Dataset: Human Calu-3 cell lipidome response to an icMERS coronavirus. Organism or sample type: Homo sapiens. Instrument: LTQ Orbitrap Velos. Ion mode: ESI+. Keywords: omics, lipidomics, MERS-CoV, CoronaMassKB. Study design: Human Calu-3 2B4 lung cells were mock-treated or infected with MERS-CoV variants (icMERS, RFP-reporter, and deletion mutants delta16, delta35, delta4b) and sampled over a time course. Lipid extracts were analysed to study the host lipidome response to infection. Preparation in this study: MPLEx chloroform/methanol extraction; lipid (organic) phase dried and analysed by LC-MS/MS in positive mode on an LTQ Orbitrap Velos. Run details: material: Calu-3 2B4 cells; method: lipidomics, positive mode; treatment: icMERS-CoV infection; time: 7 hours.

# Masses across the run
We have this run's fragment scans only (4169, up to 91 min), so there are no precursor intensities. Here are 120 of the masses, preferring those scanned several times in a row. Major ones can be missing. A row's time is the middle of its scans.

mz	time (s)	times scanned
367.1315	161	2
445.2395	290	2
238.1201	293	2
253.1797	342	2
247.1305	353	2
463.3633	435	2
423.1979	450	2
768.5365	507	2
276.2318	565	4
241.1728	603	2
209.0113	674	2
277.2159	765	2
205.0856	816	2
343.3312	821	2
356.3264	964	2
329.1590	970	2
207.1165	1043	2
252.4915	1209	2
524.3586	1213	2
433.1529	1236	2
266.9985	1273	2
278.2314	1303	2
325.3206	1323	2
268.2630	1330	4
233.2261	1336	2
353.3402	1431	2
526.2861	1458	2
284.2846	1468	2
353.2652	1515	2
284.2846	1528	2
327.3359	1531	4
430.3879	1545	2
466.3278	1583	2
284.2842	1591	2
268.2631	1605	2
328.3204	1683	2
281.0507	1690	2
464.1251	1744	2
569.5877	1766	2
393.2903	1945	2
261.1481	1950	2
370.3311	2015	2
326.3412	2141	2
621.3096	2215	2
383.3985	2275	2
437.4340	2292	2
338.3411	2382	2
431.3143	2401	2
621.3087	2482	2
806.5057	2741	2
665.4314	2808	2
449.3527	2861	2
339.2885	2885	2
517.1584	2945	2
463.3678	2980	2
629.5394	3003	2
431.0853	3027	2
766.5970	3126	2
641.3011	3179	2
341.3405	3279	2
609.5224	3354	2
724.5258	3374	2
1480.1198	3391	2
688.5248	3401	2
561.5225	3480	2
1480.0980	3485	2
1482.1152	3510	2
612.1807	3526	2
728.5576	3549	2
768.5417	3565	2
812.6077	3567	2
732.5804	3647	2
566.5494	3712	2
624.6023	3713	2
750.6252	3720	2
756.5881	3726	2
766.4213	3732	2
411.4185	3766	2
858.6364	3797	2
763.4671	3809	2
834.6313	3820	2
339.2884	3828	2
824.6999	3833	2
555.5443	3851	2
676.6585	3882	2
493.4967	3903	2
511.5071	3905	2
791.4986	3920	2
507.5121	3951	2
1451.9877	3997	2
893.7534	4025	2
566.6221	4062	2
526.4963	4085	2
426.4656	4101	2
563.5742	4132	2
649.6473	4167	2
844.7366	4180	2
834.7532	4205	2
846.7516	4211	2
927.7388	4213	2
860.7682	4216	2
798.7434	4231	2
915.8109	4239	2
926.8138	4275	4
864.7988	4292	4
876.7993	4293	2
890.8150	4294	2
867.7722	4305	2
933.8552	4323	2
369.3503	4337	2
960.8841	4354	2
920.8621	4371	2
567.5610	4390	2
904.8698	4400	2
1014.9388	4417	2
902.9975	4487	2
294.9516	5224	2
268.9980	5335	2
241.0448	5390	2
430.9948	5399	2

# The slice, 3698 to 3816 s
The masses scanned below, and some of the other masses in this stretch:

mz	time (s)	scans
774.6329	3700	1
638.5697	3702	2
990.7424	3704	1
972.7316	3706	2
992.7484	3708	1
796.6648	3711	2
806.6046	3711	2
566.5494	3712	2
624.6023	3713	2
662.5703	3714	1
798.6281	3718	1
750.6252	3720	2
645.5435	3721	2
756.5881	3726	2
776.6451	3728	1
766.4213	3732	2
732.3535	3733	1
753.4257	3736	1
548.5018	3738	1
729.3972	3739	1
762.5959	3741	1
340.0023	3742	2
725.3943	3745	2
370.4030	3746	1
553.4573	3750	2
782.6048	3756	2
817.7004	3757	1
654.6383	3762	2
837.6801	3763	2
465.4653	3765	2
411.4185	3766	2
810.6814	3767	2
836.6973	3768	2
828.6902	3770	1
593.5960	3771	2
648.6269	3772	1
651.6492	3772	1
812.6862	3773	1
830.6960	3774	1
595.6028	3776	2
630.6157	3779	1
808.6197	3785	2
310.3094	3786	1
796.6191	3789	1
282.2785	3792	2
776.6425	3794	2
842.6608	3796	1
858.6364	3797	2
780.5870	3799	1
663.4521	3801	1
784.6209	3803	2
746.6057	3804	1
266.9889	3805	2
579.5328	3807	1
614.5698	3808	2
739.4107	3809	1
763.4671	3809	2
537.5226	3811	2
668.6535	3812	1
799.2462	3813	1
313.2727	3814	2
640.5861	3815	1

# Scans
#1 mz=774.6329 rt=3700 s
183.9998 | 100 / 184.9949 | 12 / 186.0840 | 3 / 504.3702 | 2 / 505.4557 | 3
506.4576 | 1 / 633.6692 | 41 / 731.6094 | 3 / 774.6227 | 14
Tentatively the lipid PC O-36:1 (C44H88NO7P, [M+H]+). This scan alone may not settle the call. Estimated probability 0.61.
Peaks:
  m/z 183.9998 C3H7NO6P+

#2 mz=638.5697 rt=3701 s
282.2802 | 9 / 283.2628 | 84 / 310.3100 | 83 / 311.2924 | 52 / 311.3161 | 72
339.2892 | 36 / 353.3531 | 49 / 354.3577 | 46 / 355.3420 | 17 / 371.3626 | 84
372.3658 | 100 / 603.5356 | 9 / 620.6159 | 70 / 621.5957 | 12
The ion is C39H76NO5+.

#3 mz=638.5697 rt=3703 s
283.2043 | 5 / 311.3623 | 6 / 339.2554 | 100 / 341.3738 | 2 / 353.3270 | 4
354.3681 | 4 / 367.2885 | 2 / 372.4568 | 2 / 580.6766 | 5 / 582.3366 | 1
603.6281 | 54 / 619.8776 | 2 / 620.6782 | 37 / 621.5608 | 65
Ion formula probably C39H76NO5+. Much of the strong signal is not assigned to this ion.

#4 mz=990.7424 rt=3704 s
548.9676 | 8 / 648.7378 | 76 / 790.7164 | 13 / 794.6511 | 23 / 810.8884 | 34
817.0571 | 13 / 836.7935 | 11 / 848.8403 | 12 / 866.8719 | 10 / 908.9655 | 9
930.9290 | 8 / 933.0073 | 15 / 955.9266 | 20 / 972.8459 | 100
Ion formula probably C54H104NO14+. This ion alone may not settle the call.

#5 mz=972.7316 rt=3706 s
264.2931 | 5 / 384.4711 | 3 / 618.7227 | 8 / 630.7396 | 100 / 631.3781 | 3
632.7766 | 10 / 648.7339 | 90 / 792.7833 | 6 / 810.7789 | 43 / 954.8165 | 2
The ion is C54H102NO13+. This scan alone may not settle the call.

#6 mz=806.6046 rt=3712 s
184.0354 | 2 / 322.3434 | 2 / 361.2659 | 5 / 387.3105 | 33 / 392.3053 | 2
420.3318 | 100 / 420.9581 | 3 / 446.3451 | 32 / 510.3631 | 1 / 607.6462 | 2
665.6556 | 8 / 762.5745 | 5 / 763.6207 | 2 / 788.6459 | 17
The ion is C47H85NO7P+. This scan alone may not settle the call.

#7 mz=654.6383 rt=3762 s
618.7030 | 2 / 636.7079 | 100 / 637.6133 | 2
Likely formula C41H80O4 ([M+NH4]+, ion C41H84NO4+). Much of the strong signal is not assigned to this ion.

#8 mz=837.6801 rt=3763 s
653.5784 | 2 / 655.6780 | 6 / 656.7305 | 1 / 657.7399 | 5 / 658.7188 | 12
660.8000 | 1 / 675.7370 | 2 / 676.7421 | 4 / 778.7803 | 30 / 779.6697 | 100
The ion is C47H95N2NaO6P+. This scan alone may not settle the call.

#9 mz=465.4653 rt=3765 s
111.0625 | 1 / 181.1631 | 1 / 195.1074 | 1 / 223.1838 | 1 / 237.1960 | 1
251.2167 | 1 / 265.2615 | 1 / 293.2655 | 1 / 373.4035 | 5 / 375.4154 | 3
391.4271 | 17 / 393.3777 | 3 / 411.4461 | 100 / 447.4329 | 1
Ion formula probably C31H61O2+. This ion alone may not settle the call.

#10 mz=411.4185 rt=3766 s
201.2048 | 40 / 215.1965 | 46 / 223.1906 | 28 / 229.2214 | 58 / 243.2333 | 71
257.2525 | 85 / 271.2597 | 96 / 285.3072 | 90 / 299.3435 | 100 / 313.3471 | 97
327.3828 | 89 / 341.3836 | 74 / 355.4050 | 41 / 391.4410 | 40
Ion formula probably C27H55O2+. This scan alone may not settle the call. Much of the strong signal is not assigned to this ion.

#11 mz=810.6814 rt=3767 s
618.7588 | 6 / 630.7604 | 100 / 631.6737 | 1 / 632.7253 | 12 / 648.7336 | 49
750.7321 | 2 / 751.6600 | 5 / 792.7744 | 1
The ion is C48H92NO8+. This scan alone may not settle the call. Much of the strong signal is not assigned to this ion.

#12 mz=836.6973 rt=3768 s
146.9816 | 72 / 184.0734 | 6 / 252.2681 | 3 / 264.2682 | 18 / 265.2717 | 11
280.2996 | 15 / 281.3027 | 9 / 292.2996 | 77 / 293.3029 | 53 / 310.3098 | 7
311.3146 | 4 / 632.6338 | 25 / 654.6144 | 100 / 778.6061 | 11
Probably HexCer 44:3;O2, C50H93NO8, as [M+H]+. Estimated probability 0.77.
Peaks:
  m/z 264.2682 C18H34N+
  m/z 280.2996 C19H38N+
  m/z 292.2996 C20H38N+
  m/z 310.3098 C20H40NO+
  m/z 632.6338 C42H82NO2+

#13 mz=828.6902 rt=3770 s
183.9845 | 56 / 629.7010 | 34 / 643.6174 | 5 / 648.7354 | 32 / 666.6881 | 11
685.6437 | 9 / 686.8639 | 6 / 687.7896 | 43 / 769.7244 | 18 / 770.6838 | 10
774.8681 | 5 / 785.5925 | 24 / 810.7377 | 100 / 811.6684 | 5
Ion formula probably C48H94NO9+. This scan alone may not settle the call.

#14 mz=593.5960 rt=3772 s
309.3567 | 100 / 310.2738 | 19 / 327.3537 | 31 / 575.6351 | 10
Ion formula probably C38H77N2O2+. This scan alone may not settle the call. Much of the strong signal is not assigned to this ion.

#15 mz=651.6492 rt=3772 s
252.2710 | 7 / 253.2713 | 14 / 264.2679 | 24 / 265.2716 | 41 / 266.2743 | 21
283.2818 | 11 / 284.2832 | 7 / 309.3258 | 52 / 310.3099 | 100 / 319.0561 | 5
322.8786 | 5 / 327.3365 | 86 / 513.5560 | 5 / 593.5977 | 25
Reads as inorganic or metal-containing ion. This scan alone may not settle the call. Estimated probability 0.78.

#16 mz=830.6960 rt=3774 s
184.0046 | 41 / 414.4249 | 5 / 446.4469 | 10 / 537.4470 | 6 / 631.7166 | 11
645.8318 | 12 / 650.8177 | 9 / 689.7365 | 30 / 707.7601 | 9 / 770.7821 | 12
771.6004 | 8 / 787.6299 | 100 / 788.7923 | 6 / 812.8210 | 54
Ion formula probably C48H97NO7P+. This scan alone may not settle the call. Much of the strong signal is not assigned to this ion.

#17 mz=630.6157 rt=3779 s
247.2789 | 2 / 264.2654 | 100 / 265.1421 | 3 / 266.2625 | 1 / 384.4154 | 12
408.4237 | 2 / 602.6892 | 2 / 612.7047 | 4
Ion formula probably C42H80NO2+. Much of the strong signal is not assigned to this ion.

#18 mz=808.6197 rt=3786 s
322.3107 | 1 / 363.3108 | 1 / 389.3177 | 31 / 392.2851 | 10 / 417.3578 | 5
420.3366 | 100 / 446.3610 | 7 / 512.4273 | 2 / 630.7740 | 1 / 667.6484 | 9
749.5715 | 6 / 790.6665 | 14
The ion is C47H87NO7P+. This scan alone may not settle the call. Estimated probability 0.97.
Peaks:
  m/z 446.3610 C28H48NO3+

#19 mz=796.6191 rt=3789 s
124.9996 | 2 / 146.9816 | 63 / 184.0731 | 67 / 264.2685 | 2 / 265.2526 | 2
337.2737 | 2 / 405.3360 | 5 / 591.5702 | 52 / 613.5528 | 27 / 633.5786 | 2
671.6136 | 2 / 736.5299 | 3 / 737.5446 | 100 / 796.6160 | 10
Ion formula probably C44H88NNaO7P+. Estimated probability 0.80.
Peaks:
  m/z 146.9816 C2H5NaO4P+
  m/z 405.3360 C26H45O3+
  m/z 737.5446 C41H79NaO7P+ loss of C3H9N
  m/z 796.6160 precursor

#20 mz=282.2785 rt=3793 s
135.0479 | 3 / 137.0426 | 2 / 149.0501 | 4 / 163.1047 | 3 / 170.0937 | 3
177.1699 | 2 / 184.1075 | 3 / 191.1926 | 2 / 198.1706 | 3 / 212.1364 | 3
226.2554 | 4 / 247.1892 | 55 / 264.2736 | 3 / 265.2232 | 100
Ion formula probably C18H36NO+. Much of the strong signal is not assigned to this ion.

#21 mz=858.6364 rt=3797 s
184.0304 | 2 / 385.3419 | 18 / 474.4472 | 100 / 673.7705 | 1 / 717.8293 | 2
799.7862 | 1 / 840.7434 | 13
The ion is C51H89NO7P+. This scan alone may not settle the call.

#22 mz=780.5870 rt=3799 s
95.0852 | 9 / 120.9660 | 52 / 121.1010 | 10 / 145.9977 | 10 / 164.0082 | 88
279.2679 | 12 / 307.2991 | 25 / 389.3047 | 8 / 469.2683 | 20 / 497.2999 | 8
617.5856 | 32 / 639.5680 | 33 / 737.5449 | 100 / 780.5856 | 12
Neutral losses: C2H8NO4P to 639.5680. Low-mass fragments fit 121.1010 C9H13+, 95.0852 C7H11+. Formula: undetermined. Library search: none.

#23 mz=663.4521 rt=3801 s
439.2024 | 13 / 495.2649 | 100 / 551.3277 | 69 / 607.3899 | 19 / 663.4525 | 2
Likely Tris(2,4-di-tert-butylphenyl)phosphate, CC(C)(C)c1ccc(OP(=O)(Oc2ccc(C(C)(C)C)cc2C(C)(C)C)Oc2ccc(C(C)(C)C)cc2C(C)(C)C)c(C(C)(C)C)c1 or a close isomer (C42H63O4P, [M+H]+). Estimated probability 0.75.
Structure candidates for C42H63O4P [M+H]+, most likely first:
  Tris(2,4-di-tert-butylphenyl)phosphate, CC(C)(C)c1ccc(OP(=O)(Oc2ccc(C(C)(C)C)cc2C(C)(C)C)Oc2ccc(C(C)(C)C)cc2C(C)(C)C)c(C(C)(C)C)c1 (40%)
  tris(3,5-ditert-butylphenyl) phosphate, CC(C)(C)c1cc(OP(=O)(Oc2cc(C(C)(C)C)cc(C(C)(C)C)c2)Oc2cc(C(C)(C)C)cc(C(C)(C)C)c2)cc(C(C)(C)C)c1 (4%)
  not listed (56%)
Peaks:
  m/z 439.2024 C26H32O4P+
  m/z 495.2649 C30H40O4P+
  m/z 551.3277 C34H48O4P+
  m/z 607.3899 C38H56O4P+ loss of C4H8
  m/z 663.4525 precursor

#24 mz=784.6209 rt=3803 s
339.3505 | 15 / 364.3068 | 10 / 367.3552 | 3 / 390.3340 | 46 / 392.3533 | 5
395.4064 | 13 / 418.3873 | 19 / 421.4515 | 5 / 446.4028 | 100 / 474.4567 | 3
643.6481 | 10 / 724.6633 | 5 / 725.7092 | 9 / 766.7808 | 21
Ion formula probably C45H87NO7P+. This scan alone may not settle the call. Estimated probability 0.70.
Peaks:
  m/z 392.3533 C25H46NO2+
  m/z 418.3873 C24H52NO4+

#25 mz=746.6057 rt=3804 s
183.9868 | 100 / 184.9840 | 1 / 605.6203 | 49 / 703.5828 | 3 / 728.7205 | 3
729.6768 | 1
Formula candidates: C42H85NO7P+ 0.36. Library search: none.

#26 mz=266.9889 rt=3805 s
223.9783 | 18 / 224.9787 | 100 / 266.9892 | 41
Reads as inorganic or metal-containing ion. Estimated probability 0.80.

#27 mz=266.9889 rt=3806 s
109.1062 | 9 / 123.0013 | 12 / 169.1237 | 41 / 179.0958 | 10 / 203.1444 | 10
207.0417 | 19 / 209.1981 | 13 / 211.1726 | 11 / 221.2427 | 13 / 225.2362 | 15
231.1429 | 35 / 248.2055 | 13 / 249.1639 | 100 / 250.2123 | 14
Reads as inorganic or metal-containing ion. This scan alone may not settle the call. Estimated probability 0.78.

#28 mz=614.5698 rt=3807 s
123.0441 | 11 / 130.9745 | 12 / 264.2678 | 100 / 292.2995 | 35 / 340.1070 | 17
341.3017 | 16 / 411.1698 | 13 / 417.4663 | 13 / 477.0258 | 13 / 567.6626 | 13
Ion formula probably C37H76NO5+. Estimated probability 0.72.
Peaks:
  m/z 123.0441 C7H7O2+
  m/z 264.2678 C18H34N+
  m/z 292.2995 C20H38N+

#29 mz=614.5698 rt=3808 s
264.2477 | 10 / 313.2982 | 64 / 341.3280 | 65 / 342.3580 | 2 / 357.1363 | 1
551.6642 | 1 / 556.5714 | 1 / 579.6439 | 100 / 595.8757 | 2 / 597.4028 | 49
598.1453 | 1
Ion formula probably C37H76NO5+. Much of the strong signal is not assigned to this ion.

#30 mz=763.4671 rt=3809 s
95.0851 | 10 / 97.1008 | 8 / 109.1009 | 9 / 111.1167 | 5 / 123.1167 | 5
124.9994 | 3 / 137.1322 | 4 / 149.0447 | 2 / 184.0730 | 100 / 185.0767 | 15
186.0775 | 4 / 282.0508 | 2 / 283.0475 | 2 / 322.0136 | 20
Low-mass fragments fit 109.1009 C8H13+, 97.1008 C7H13+, 95.0851 C7H11+. Formula: undetermined. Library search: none.

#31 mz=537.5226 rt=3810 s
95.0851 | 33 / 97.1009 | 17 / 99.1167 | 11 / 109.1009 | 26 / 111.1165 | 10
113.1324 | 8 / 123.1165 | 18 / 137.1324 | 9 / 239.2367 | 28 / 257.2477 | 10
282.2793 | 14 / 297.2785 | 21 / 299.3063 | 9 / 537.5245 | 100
Ion formula probably C35H69O3+. This ion alone may not settle the call. Estimated probability 0.75.
Peaks:
  m/z 95.0851 C7H11+
  m/z 97.1009 C7H13+
  m/z 99.1167 C7H15+
  m/z 109.1009 C8H13+
  m/z 111.1165 C8H15+
  m/z 113.1324 C8H17+
  m/z 123.1165 C9H15+
  m/z 137.1324 C10H17+
  m/z 239.2367 C16H31O+
  m/z 257.2477 C16H33O2+
  m/z 297.2785 C19H37O2+
  m/z 537.5245 precursor

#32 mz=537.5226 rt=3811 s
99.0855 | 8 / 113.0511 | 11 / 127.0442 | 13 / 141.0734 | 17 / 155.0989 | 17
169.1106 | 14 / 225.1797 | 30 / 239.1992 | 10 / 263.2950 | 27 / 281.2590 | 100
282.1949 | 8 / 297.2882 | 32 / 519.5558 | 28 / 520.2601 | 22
Ion formula probably C35H69O3+. This ion alone may not settle the call.

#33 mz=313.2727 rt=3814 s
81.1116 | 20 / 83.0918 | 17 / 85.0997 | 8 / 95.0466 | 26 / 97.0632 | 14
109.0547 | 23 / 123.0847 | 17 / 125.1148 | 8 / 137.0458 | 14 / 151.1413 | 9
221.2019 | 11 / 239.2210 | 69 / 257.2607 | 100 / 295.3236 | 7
The ion is C19H37O3+. This scan alone may not settle the call.

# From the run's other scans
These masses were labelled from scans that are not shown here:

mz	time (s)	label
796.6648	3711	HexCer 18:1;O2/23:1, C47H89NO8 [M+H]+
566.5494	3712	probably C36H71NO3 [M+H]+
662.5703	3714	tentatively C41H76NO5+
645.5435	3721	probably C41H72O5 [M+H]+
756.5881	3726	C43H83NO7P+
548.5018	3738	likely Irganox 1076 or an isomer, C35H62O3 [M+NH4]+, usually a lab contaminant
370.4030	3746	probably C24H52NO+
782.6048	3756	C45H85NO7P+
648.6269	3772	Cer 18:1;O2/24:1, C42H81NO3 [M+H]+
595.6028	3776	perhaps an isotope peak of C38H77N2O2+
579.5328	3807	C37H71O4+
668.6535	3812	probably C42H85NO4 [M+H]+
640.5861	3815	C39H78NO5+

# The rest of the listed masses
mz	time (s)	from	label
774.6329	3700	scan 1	tentatively PC O-36:1, C44H88NO7P [M+H]+
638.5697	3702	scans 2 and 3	probably C39H76NO5+
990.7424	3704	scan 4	tentatively C54H104NO14+
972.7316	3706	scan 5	probably C54H102NO13+
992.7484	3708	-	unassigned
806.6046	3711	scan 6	probably C47H85NO7P+
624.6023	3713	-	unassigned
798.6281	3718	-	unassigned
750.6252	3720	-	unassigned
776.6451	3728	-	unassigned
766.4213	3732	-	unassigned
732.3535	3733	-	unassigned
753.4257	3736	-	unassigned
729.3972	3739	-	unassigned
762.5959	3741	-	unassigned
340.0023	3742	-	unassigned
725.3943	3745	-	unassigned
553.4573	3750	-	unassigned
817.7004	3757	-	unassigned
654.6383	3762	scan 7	probably C41H80O4 [M+NH4]+ (the spectrum may be mixed)
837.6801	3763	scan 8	probably C47H95N2NaO6P+
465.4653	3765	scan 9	tentatively C31H61O2+
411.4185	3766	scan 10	tentatively C27H55O2+ (the spectrum may be mixed)
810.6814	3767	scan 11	probably C48H92NO8+ (the spectrum may be mixed)
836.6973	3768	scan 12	likely HexCer 44:3;O2, C50H93NO8 [M+H]+
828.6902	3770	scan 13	tentatively C48H94NO9+
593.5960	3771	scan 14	tentatively C38H77N2O2+ (the spectrum may be mixed)
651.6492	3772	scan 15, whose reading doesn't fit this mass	unassigned
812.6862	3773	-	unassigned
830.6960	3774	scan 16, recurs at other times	tentatively C48H97NO7P+ (the spectrum may be mixed) (perhaps background, or a peak's tail)
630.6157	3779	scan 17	tentatively C42H80NO2+ (the spectrum may be mixed)
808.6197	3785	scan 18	probably C47H87NO7P+
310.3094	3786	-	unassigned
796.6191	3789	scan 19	tentatively C44H88NNaO7P+
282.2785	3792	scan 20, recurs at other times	tentatively C18H36NO+ (the spectrum may be mixed) (perhaps background, or a peak's tail)
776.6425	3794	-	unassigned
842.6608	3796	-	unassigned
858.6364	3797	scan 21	probably C51H89NO7P+
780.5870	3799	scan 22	unassigned
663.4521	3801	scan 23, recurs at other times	likely Tris(2,4-di-tert-butylphenyl)phosphate or an isomer, C42H63O4P [M+H]+, usually a lab contaminant (perhaps background, or a peak's tail)
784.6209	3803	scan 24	tentatively C45H87NO7P+
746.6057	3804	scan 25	unassigned
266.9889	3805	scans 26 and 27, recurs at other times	probably an inorganic or metal-containing ion (perhaps background, or a peak's tail)
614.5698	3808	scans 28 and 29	tentatively C37H76NO5+
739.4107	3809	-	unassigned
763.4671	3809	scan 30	unassigned
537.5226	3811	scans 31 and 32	tentatively C35H69O3+
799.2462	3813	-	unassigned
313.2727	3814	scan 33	probably C19H37O3+